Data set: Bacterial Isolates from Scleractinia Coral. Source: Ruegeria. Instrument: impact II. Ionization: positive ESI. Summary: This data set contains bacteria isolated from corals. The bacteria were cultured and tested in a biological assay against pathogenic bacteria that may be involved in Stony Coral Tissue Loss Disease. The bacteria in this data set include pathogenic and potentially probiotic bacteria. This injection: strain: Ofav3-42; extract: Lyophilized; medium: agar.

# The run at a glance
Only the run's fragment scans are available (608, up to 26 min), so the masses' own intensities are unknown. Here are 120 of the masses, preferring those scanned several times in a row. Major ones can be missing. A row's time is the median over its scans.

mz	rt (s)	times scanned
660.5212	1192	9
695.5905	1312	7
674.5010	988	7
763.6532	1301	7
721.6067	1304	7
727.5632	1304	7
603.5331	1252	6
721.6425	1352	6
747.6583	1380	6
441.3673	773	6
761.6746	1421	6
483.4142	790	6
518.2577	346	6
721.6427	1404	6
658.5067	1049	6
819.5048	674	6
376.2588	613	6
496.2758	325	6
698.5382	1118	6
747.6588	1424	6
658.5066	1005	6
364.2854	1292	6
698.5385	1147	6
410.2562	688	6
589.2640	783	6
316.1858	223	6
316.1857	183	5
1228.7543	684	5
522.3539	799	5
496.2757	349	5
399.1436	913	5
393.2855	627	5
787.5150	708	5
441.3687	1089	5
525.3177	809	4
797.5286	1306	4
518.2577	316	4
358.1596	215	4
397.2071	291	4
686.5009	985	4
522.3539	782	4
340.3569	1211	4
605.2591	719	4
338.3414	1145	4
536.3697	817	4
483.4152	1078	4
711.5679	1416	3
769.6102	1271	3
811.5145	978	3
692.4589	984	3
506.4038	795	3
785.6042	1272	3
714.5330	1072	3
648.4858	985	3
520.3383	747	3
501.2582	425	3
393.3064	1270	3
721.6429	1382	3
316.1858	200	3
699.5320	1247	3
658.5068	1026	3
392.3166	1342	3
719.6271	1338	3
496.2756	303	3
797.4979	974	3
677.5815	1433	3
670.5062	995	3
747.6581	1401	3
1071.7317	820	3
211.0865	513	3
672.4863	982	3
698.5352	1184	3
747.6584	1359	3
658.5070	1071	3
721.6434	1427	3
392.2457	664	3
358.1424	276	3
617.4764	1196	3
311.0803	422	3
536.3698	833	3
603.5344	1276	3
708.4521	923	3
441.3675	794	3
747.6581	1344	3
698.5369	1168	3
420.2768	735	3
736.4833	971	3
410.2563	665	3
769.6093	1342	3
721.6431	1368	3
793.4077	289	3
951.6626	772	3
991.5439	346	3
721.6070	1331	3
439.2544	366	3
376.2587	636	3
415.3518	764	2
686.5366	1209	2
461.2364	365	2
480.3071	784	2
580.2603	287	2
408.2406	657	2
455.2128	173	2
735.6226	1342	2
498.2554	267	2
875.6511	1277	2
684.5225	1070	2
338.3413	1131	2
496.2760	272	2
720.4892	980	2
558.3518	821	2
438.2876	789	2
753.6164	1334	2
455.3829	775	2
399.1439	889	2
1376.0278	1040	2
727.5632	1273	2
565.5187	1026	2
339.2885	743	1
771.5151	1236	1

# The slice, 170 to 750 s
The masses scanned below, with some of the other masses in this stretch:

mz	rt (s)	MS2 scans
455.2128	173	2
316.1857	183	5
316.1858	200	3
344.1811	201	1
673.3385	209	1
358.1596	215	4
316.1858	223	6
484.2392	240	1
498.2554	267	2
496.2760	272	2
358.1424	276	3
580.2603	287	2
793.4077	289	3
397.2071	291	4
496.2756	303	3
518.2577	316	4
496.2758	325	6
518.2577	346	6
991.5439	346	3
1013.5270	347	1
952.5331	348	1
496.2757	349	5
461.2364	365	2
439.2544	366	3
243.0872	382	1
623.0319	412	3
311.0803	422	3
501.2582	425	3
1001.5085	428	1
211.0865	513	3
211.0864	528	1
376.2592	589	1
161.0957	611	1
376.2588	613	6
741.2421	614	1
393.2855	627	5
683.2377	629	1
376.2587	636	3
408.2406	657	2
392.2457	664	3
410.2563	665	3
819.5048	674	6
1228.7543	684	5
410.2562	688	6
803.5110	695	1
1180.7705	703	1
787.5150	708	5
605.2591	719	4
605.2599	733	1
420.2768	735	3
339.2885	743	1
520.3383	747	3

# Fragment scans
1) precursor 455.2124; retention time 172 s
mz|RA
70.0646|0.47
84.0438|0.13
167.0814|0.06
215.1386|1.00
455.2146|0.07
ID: The ion is C20H31N4O8+.
Annotated peaks: 70.0646 C4H8N+ | 84.0438 C4H6NO+ | 167.0814 C8H11N2O2+ | 215.1386 C10H19N2O3+ | 455.2146 C20H31N4O8+ (precursor)

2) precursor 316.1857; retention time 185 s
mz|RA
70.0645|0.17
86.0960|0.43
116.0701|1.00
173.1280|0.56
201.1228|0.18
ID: C14H26N3O5+; most likely C14H25N3O5 as [M+H]+. No structure assigned. Likely class: Carboxylic acids and derivatives.
Ranked candidates for C14H25N3O5 [M+H]+: Ser-Ile-Pro, CCC(C)C(NC(=O)C(N)CO)C(=O)N1CCCC1C(=O)O (0.22) | Ser-Leu-Pro, CC(C)CC(NC(=O)C(N)CO)C(=O)N1CCCC1C(=O)O (0.17) | something else (0.61)
Annotated peaks: 70.0645 C4H8N+ | 86.0960 C5H12N+ | 116.0701 C5H10NO2+ | 173.1280 C8H17N2O2+ loss of C6H9NO3 | 201.1228 C9H17N2O3+ loss of C5H9NO2

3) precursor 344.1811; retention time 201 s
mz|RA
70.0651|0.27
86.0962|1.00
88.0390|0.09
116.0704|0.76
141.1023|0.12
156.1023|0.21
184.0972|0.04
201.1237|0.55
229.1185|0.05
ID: Tentatively Asp-Ile-Pro, CCC(C)C(NC(=O)C(N)CC(=O)O)C(=O)N1CCCC1C(=O)O or a related isomer (C15H25N3O6, [M+H]+).
Annotated peaks: 70.0651 C4H8N+ | 86.0962 C5H12N+ | 88.0390 C3H6NO2+ | 116.0704 C5H10NO2+ | 141.1023 C7H13N2O+ | 156.1023 C8H14NO2+ loss of C7H12N2O4 | 184.0972 C9H14NO3+ loss of C6H12N2O3 | 201.1237 C9H17N2O3+ loss of C6H9NO3 | 229.1185 C10H17N2O4+ loss of C5H9NO2

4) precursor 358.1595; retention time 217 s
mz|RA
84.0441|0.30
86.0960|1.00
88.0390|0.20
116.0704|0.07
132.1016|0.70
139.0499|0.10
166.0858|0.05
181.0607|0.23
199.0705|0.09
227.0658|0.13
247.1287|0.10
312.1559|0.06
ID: C15H24N3O7+; most likely C15H23N3O7 as [M+H]+. No structure assigned.
Ranked candidates for C15H23N3O7 [M+H]+: CCC(C)C(NC(=O)C(CC(=O)O)NC(=O)C1CCC(=O)N1)C(=O)O (in silico) (0.14) | something else (0.86)
Annotated peaks: 84.0441 C4H6NO+ | 86.0960 C5H12N+ | 88.0390 C3H6NO2+ | 116.0704 C5H10NO2+ | 132.1016 C6H14NO2+ | 139.0499 C6H7N2O2+ | 166.0858 C9H12NO2+ loss of C6H12N2O5 | 181.0607 C8H9N2O3+ loss of C7H15NO4 | 199.0705 C8H11N2O4+ loss of C7H13NO3 | 227.0658 C9H11N2O5+ loss of C6H13NO2 | 247.1287 C10H19N2O5+ loss of C5H5NO2 | 312.1559 C14H22N3O5+ loss of CH2O2

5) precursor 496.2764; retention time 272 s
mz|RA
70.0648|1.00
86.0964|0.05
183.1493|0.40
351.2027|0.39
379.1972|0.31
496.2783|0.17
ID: C23H38N5O7+; most likely C23H37N5O7 as [M+H]+. No structure assigned. Likely class: Polypeptides.
Ranked candidates for C23H37N5O7 [M+H]+: CCC(C)C(NC(=O)C1CCCN1C(=O)CNC(=O)C1CCC(=O)N1)C(=O)NC(C(=O)O)C(C)C (in silico) (0.08) | CC(C)CC(NC(=O)C1CCCN1C(=O)CNC(=O)C1CCC(=O)N1)C(=O)NC(C(=O)O)C(C)C (in silico) (0.06) | something else (0.86)
Annotated peaks: 70.0648 C4H8N+ | 86.0964 C5H12N+ | 183.1493 C10H19N2O+ | 351.2027 C17H27N4O4+ loss of C6H11NO3 | 379.1972 C18H27N4O5+ loss of C5H11NO2 | 496.2783 C23H38N5O7+ (precursor)

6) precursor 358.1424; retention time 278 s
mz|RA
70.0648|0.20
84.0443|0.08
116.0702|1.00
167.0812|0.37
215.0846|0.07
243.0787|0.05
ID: C15H24N3O5S+; most likely C15H23N3O5S as [M+H]+. No structure assigned.
Ranked candidates: CSCCC(NC(=O)C1CCC(=O)N1)C(=O)N1CCCC1C(=O)O as [M+H]+ (in silico) (0.20) | Glu-Met-Pro, CSCCC(NC(=O)C(N)CCC(=O)O)C(=O)N1CCCC1C(=O)O as [M+H-H2O]+ (0.05) | something else (0.75)
Annotated peaks: 70.0648 C4H8N+ | 84.0443 C4H6NO+ | 116.0702 C5H10NO2+ | 167.0812 C8H11N2O2+ loss of C7H13NO3S | 215.0846 C9H15N2O2S+ loss of C6H9NO3 | 243.0787 C10H15N2O3S+ loss of C5H9NO2

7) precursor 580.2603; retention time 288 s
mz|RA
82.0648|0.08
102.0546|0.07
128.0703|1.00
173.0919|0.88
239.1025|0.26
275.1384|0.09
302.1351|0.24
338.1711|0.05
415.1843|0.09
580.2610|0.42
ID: By mass alone: 102.0546 C4H8NO2+, 82.0648 C5H8N+.

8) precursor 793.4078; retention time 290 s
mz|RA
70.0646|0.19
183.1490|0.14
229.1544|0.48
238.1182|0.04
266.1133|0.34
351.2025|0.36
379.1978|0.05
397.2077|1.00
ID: The ion is C36H57N8O12+. Likely class: Polypeptides.
Annotated peaks: 70.0646 C4H8N+ | 183.1490 C10H19N2O+ | 229.1544 C11H21N2O3+ | 238.1182 C11H16N3O3+

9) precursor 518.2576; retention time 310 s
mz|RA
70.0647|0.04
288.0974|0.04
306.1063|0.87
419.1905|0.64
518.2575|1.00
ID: C23H37N5NaO7+; most likely C23H37N5O7 as [M+Na]+. No structure assigned.
Ranked candidates for C23H37N5O7 [M+Na]+: CCC(C)C(NC(=O)C1CCCN1C(=O)CNC(=O)C1CCC(=O)N1)C(=O)NC(C(=O)O)C(C)C (in silico) (0.15) | CC(C)CC(NC(=O)C1CCCN1C(=O)CNC(=O)C1CCC(=O)N1)C(=O)NC(C(=O)O)C(C)C (in silico) (0.07) | something else (0.78)
Annotated peaks: 70.0647 C4H8N+ | 288.0974 C14H14N3O4+ | 518.2575 C23H37N5NaO7+ (precursor)

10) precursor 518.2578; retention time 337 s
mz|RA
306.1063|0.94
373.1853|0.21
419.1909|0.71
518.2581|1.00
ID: C23H37N5NaO7+; most likely C23H37N5O7 as [M+Na]+. No structure assigned.
Ranked candidates for C23H37N5O7 [M+Na]+: CCC(C)C(NC(=O)C1CCCN1C(=O)CNC(=O)C1CCC(=O)N1)C(=O)NC(C(=O)O)C(C)C (in silico) (0.15) | CC(C)CC(NC(=O)C1CCCN1C(=O)CNC(=O)C1CCC(=O)N1)C(=O)NC(C(=O)O)C(C)C (in silico) (0.07) | something else (0.78)

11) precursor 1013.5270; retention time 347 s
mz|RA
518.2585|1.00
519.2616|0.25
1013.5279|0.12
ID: Elutes with scan 10, and the two masses fit one molecule, C23H37N5O7, as [M+Na]+ there and [2M+Na]+ here. So this ion is probably C46H74N10NaO14+.

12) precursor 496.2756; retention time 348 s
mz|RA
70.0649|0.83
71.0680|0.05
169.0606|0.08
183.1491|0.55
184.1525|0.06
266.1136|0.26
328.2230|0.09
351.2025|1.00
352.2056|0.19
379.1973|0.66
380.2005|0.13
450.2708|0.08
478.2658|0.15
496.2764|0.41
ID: Comes out with scan 10, and the two masses fit one molecule, C23H37N5O7, as [M+Na]+ there and [M+H]+ here. The ion is then C23H38N5O7+.
Ranked candidates for C23H37N5O7 [M+H]+: CCC(C)C(NC(=O)C1CCCN1C(=O)CNC(=O)C1CCC(=O)N1)C(=O)NC(C(=O)O)C(C)C (in silico) (0.08) | CC(C)CC(NC(=O)C1CCCN1C(=O)CNC(=O)C1CCC(=O)N1)C(=O)NC(C(=O)O)C(C)C (in silico) (0.06) | something else (0.86)
Annotated peaks: 70.0649 C4H8N+ | 169.0606 C7H9N2O3+ | 183.1491 C10H19N2O+ | 266.1136 C12H16N3O4+ | 328.2230 C16H30N3O4+ loss of C7H8N2O3 | 351.2025 C17H27N4O4+ loss of C6H11NO3 | 379.1973 C18H27N4O5+ loss of C5H11NO2 | 450.2708 C22H36N5O5+ loss of CH2O2 | 478.2658 C23H36N5O6+ loss of H2O | 496.2764 C23H38N5O7+ (precursor)

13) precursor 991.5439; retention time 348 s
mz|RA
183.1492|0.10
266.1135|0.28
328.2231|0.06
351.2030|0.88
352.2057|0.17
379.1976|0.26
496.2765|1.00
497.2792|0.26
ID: Comes out with scan 10, and the two masses fit one molecule, C23H37N5O7, as [M+Na]+ there and [2M+H]+ here. The ion is then C46H75N10O14+.
Annotated peaks: 183.1492 C10H19N2O+

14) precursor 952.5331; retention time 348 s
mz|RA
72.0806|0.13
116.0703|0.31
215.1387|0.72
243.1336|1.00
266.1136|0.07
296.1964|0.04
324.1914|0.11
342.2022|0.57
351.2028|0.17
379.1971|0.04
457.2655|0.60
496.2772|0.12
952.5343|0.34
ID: By mass alone: 116.0703 C5H10NO2+, 72.0806 C4H10N+.

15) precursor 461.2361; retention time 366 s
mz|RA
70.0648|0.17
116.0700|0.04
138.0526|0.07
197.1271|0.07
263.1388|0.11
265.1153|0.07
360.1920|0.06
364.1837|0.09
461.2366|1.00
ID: C21H34N4NaO6+; most likely C21H34N4O6 as [M+Na]+. No structure assigned. This ion alone may not settle the call.
Annotated peaks: 70.0648 C4H8N+ | 116.0700 C5H10NO2+ | 138.0526 C5H9NNaO2+ | 360.1920 C19H26N3O4+ | 364.1837 C16H27N3NaO5+ loss of C5H7NO | 461.2366 C21H34N4NaO6+ (precursor)

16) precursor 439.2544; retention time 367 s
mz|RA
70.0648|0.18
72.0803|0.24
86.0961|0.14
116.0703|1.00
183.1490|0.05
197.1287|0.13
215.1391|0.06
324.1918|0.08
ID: Appears at about the same time as scan 15, and the two masses fit one molecule, C21H34N4O6, as [M+Na]+ there and [M+H]+ here. The ion is then C21H35N4O6+.
Annotated peaks: 70.0648 C4H8N+ | 72.0803 C4H10N+ | 86.0961 C5H12N+ | 116.0703 C5H10NO2+ | 183.1490 C10H19N2O+ | 197.1287 C10H17N2O2+ | 215.1391 C10H19N2O3+ | 324.1918 C16H26N3O4+ loss of C5H9NO2

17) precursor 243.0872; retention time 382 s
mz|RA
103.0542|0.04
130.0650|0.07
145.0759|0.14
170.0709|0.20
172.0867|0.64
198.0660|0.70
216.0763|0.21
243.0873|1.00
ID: C12H10N4O2, seen as [M+H]+. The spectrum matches lumichrome, Cc1cc2nc3nc(O)nc(O)c3nc2cc1C (MSI level 2).
Annotated peaks: 103.0542 C8H7+ loss of C4H4N4O2 | 130.0650 C9H8N+ loss of C3H3N3O2 | 145.0759 C9H9N2+ loss of C3H2N2O2 | 170.0709 C10H8N3+ loss of C2H3NO2 | 172.0867 C10H10N3+ loss of C2HNO2 | 198.0660 C11H8N3O+ loss of CH3NO | 216.0763 C11H10N3O2+ loss of HCN | 243.0873 C12H11N4O2+ (precursor)

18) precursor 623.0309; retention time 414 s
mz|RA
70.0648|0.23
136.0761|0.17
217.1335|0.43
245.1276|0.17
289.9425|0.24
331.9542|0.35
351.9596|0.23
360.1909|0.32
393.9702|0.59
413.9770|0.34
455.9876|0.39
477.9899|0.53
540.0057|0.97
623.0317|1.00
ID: By mass alone: 136.0761 C8H10NO+, 70.0648 C4H8N+.

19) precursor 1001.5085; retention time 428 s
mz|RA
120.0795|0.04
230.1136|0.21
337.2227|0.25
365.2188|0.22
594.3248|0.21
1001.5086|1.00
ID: Best ion formula, uncertain: C50H69N10O12+.
Ranked candidates for C50H68N10O12 [M+H]+: CCC(C)C(NC(=O)C1CCCN1C(=O)CNC(=O)C1CCCN1C(=O)C(Cc1ccccc1)NC(=O)C1CCCN1C(=O)C(N)Cc1ccc(O)cc1)C(=O)N1CCCC1C(=O)NC(CC(N)=O)C(=O)O (0.38) | something else (0.62)

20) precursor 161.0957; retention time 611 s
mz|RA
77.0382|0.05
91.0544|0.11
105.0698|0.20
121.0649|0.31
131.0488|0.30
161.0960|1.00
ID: The ion is C11H13O+.
Ranked candidates for C11H14O2 [M+H-H2O]+: Methyl isoeugenol, CC=Cc1ccc(OC)c(OC)c1 (0.17) | something else (0.83)
Annotated peaks: 77.0382 C6H5+ loss of C5H8O | 91.0544 C7H7+ loss of C4H6O | 105.0698 C8H9+ loss of C3H4O | 121.0649 C8H9O+ loss of C3H4 | 131.0488 C9H7O+ loss of C2H6 | 161.0960 C11H13O+ (precursor)

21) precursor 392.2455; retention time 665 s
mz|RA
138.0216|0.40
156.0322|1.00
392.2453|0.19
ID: C19H38NO5S+; most likely C19H37NO5S as [M+H]+. No structure assigned.
Annotated peaks: 138.0216 C3H8NO3S+ | 156.0322 C3H10NO4S+ | 392.2453 C19H38NO5S+ (precursor)

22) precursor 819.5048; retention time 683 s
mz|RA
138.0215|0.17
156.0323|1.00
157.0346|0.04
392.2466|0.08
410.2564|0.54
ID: Best ion formula, uncertain: C38H79N2O12S2+.
Annotated peaks: 138.0215 C3H8NO3S+ | 156.0323 C3H10NO4S+ | 392.2466 C19H38NO5S+

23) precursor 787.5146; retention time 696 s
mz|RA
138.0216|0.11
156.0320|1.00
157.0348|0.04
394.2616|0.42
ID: Best ion formula, uncertain: C38H79N2O10S2+.
Ranked candidates for C19H39NO5S [2M+H]+: CCCCCCCCCCCCCCCC(=O)NCC(O)CS(=O)(=O)O (in silico) (0.13) | something else (0.87)
Annotated peaks: 138.0216 C3H8NO3S+ | 156.0320 C3H10NO4S+

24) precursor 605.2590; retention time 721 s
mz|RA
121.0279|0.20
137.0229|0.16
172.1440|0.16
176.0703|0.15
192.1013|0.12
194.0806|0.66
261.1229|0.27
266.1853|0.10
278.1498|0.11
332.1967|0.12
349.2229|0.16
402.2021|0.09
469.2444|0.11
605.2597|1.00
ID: C32H37N4O8+; most likely C32H36N4O8 as [M+H]+. No structure assigned. Likely class: Benzene and substituted derivatives.
Ranked candidates for C32H36N4O8 [M+H]+: CC1OC(c2ccccc2O)=NC1C(=O)N(CCCCNC(=O)c1ccccc1O)CCCNC(=O)c1cccc(O)c1O (in silico) (0.20) | something else (0.80)
Annotated peaks: 121.0279 C7H5O2+ | 137.0229 C7H5O3+ | 172.1440 C8H18N3O+ | 176.0703 C10H10NO2+ | 192.1013 C11H14NO2+ | 194.0806 C10H12NO3+ | 261.1229 C14H17N2O3+ | 266.1853 C14H24N3O2+ | 278.1498 C14H20N3O3+ | 332.1967 C18H26N3O3+ | 402.2021 C21H28N3O5+ | 469.2444 C25H33N4O5+ loss of C7H4O3 | 605.2597 C32H37N4O8+ (precursor)

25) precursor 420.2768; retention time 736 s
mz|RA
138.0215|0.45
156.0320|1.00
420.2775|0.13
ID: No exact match. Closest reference: FA 18:1 amide of taurine ([M+H]+ 390.2673), shifted by +30.0106 (+CH2O). (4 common, 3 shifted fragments) That gives C21H41NO5S ([M+H]+). Treat the relationship as a lead only.
Annotated peaks: 138.0215 C3H8NO3S+ | 156.0320 C3H10NO4S+ | 420.2775 C21H42NO5S+ (precursor)

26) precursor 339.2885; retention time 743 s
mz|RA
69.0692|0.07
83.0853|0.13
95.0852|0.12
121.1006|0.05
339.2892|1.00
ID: The ion is C21H39O3+.
Ranked candidates for C21H38O3 [M+H]+: 1,3-dioxacyclotricos-13-en-2-one, O=C1OCCCCCCCCCC=CCCCCCCCCCO1 (0.24) | 11-ethyl-oxacycloicosane-2,10-dione, CCC1CCCCCCCCCOC(=O)CCCCCCCC1=O (0.04) | something else (0.72)
Annotated peaks: 69.0692 C5H9+ | 83.0853 C6H11+ | 95.0852 C7H11+ | 121.1006 C9H13+ | 339.2892 C21H39O3+ (precursor)

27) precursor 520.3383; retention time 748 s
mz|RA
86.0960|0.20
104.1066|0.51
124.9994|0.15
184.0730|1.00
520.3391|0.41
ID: LPC 18:2, C26H50NO7P, [M+H]+; lysophosphatidylcholine by its class-specific fragments.
Annotated peaks: 86.0960 C5H12N+ | 104.1066 C5H14NO+ | 124.9994 C2H6O4P+ | 184.0730 C5H15NO4P+ | 520.3391 C26H51NO7P+ (precursor)

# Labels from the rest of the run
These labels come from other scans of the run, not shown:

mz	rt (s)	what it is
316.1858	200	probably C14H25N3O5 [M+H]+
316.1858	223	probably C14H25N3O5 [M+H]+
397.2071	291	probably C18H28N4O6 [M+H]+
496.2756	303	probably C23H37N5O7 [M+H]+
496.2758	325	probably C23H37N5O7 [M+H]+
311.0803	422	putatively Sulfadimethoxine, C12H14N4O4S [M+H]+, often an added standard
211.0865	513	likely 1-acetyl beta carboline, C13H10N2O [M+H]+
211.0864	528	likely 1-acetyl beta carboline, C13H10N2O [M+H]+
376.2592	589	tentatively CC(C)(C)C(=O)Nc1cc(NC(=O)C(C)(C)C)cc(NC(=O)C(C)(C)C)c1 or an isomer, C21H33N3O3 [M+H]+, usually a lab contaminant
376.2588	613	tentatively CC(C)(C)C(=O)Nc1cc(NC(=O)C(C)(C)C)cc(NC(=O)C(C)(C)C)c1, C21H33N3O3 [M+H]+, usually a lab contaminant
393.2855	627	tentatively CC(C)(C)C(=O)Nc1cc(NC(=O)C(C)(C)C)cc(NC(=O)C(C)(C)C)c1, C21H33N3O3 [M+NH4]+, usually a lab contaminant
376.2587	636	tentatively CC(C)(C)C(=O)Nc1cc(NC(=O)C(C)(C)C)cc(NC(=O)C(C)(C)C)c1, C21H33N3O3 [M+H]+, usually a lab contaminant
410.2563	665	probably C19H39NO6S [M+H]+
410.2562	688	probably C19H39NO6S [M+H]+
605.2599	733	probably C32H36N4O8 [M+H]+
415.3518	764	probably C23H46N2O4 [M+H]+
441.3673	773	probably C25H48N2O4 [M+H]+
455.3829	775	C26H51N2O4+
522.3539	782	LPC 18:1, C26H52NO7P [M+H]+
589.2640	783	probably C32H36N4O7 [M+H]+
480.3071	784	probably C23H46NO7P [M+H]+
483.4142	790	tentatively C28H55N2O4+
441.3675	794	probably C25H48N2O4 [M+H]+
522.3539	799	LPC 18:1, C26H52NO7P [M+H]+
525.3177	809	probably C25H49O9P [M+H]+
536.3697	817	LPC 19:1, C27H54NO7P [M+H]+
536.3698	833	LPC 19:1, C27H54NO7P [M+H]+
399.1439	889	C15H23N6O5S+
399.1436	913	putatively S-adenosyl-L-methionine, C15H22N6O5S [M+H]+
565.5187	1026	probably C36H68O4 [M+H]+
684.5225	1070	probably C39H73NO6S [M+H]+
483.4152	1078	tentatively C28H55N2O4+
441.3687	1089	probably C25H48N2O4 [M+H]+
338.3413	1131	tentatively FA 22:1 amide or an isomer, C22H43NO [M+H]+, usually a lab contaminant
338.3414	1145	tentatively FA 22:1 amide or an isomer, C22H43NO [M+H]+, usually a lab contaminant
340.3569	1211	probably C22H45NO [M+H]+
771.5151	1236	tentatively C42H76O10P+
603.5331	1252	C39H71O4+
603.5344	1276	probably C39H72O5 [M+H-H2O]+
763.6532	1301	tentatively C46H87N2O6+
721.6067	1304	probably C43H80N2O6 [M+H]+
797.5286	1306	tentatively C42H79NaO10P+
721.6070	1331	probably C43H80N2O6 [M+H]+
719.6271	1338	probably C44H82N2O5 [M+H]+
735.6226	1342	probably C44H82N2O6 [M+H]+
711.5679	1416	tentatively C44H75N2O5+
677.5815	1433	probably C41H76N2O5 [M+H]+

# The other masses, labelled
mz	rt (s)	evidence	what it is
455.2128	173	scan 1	C20H31N4O8+
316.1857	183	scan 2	probably C14H25N3O5 [M+H]+
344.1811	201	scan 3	tentatively Asp-Ile-Pro or an isomer, C15H25N3O6 [M+H]+
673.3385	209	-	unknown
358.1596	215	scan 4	probably C15H23N3O7 [M+H]+
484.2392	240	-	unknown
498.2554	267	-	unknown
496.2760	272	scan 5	probably C23H37N5O7 [M+H]+
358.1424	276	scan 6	probably C15H23N3O5S [M+H]+
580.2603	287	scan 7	unknown
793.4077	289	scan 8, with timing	probably [2M+H]+ of the molecule that gives 397.2071 (C18H28N4O6)
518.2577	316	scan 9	probably C23H37N5O7 [M+Na]+
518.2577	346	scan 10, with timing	probably [M+Na]+ of the molecule that gives 496.2757 (C23H37N5O7)
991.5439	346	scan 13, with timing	probably [2M+H]+ of the molecule that gives 496.2757 (C23H37N5O7)
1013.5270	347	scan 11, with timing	probably [2M+Na]+ of the molecule that gives 496.2757 (C23H37N5O7)
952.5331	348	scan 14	unknown
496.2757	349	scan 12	probably C23H37N5O7 [M+H]+
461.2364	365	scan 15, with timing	probably [M+Na]+ of the molecule that gives 439.2544 (C21H34N4O6)
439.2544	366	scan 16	probably C21H34N4O6 [M+H]+
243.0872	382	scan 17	putatively lumichrome, C12H10N4O2 [M+H]+
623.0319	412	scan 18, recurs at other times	unknown (perhaps background, or a peak's tail)
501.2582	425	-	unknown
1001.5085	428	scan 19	tentatively C50H69N10O12+
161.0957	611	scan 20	C11H13O+
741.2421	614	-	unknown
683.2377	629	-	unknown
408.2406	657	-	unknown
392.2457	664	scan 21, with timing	probably [M+H-H2O]+ of the molecule that gives 410.2563 (C19H39NO6S)
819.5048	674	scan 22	tentatively C38H79N2O12S2+
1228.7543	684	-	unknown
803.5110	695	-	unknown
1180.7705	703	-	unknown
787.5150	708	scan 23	tentatively C38H79N2O10S2+
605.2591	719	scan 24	probably C32H36N4O8 [M+H]+
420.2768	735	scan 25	probably C21H41NO5S [M+H]+
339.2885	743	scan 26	C21H39O3+
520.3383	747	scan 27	LPC 18:2, C26H50NO7P [M+H]+
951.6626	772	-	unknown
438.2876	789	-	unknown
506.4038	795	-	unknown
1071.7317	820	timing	probably [2M+H]+ of the molecule that gives 536.3697 (LPC 19:1)
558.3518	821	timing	probably [M+Na]+ of the molecule that gives 536.3697 (LPC 19:1)
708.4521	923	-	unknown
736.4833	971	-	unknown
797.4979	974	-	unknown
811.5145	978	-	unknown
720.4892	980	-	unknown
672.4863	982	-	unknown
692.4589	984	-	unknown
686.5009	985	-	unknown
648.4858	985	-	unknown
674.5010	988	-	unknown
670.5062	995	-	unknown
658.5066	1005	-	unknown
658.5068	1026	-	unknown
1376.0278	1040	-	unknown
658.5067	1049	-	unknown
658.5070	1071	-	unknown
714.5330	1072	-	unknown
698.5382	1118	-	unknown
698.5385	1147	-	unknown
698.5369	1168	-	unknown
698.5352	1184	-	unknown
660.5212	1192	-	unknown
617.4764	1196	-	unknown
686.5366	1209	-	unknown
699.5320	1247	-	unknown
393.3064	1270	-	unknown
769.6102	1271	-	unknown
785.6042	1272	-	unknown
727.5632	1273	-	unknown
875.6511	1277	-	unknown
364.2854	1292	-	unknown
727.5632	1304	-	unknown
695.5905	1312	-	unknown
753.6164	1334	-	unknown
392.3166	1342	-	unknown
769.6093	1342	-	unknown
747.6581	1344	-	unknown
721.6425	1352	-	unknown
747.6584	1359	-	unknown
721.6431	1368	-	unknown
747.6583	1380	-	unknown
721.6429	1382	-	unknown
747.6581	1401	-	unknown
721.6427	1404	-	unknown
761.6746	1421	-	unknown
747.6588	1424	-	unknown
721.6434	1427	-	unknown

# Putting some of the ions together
- At 291 s, 2 masses probably come from one molecule, C18H28N4O6: 397.2071 [M+H]+ and 793.4077 [2M+H]+.
- At 349 s, 4 masses probably come from one molecule, C23H37N5O7: 496.2757 [M+H]+, 518.2577 [M+Na]+, 991.5439 [2M+H]+ and 1013.5270 [2M+Na]+.
- At 366 s, 2 masses probably come from one molecule, C21H34N4O6: 439.2544 [M+H]+ and 461.2364 [M+Na]+.
- At 665 s, 2 masses probably come from one molecule, C19H39NO6S: 410.2563 [M+H]+ and 392.2457 [M+H-H2O]+.
- At 817 s, 3 masses probably come from one molecule, LPC 19:1 (C27H54NO7P): 536.3697 [M+H]+, 558.3518 [M+Na]+ and 1071.7317 [2M+H]+.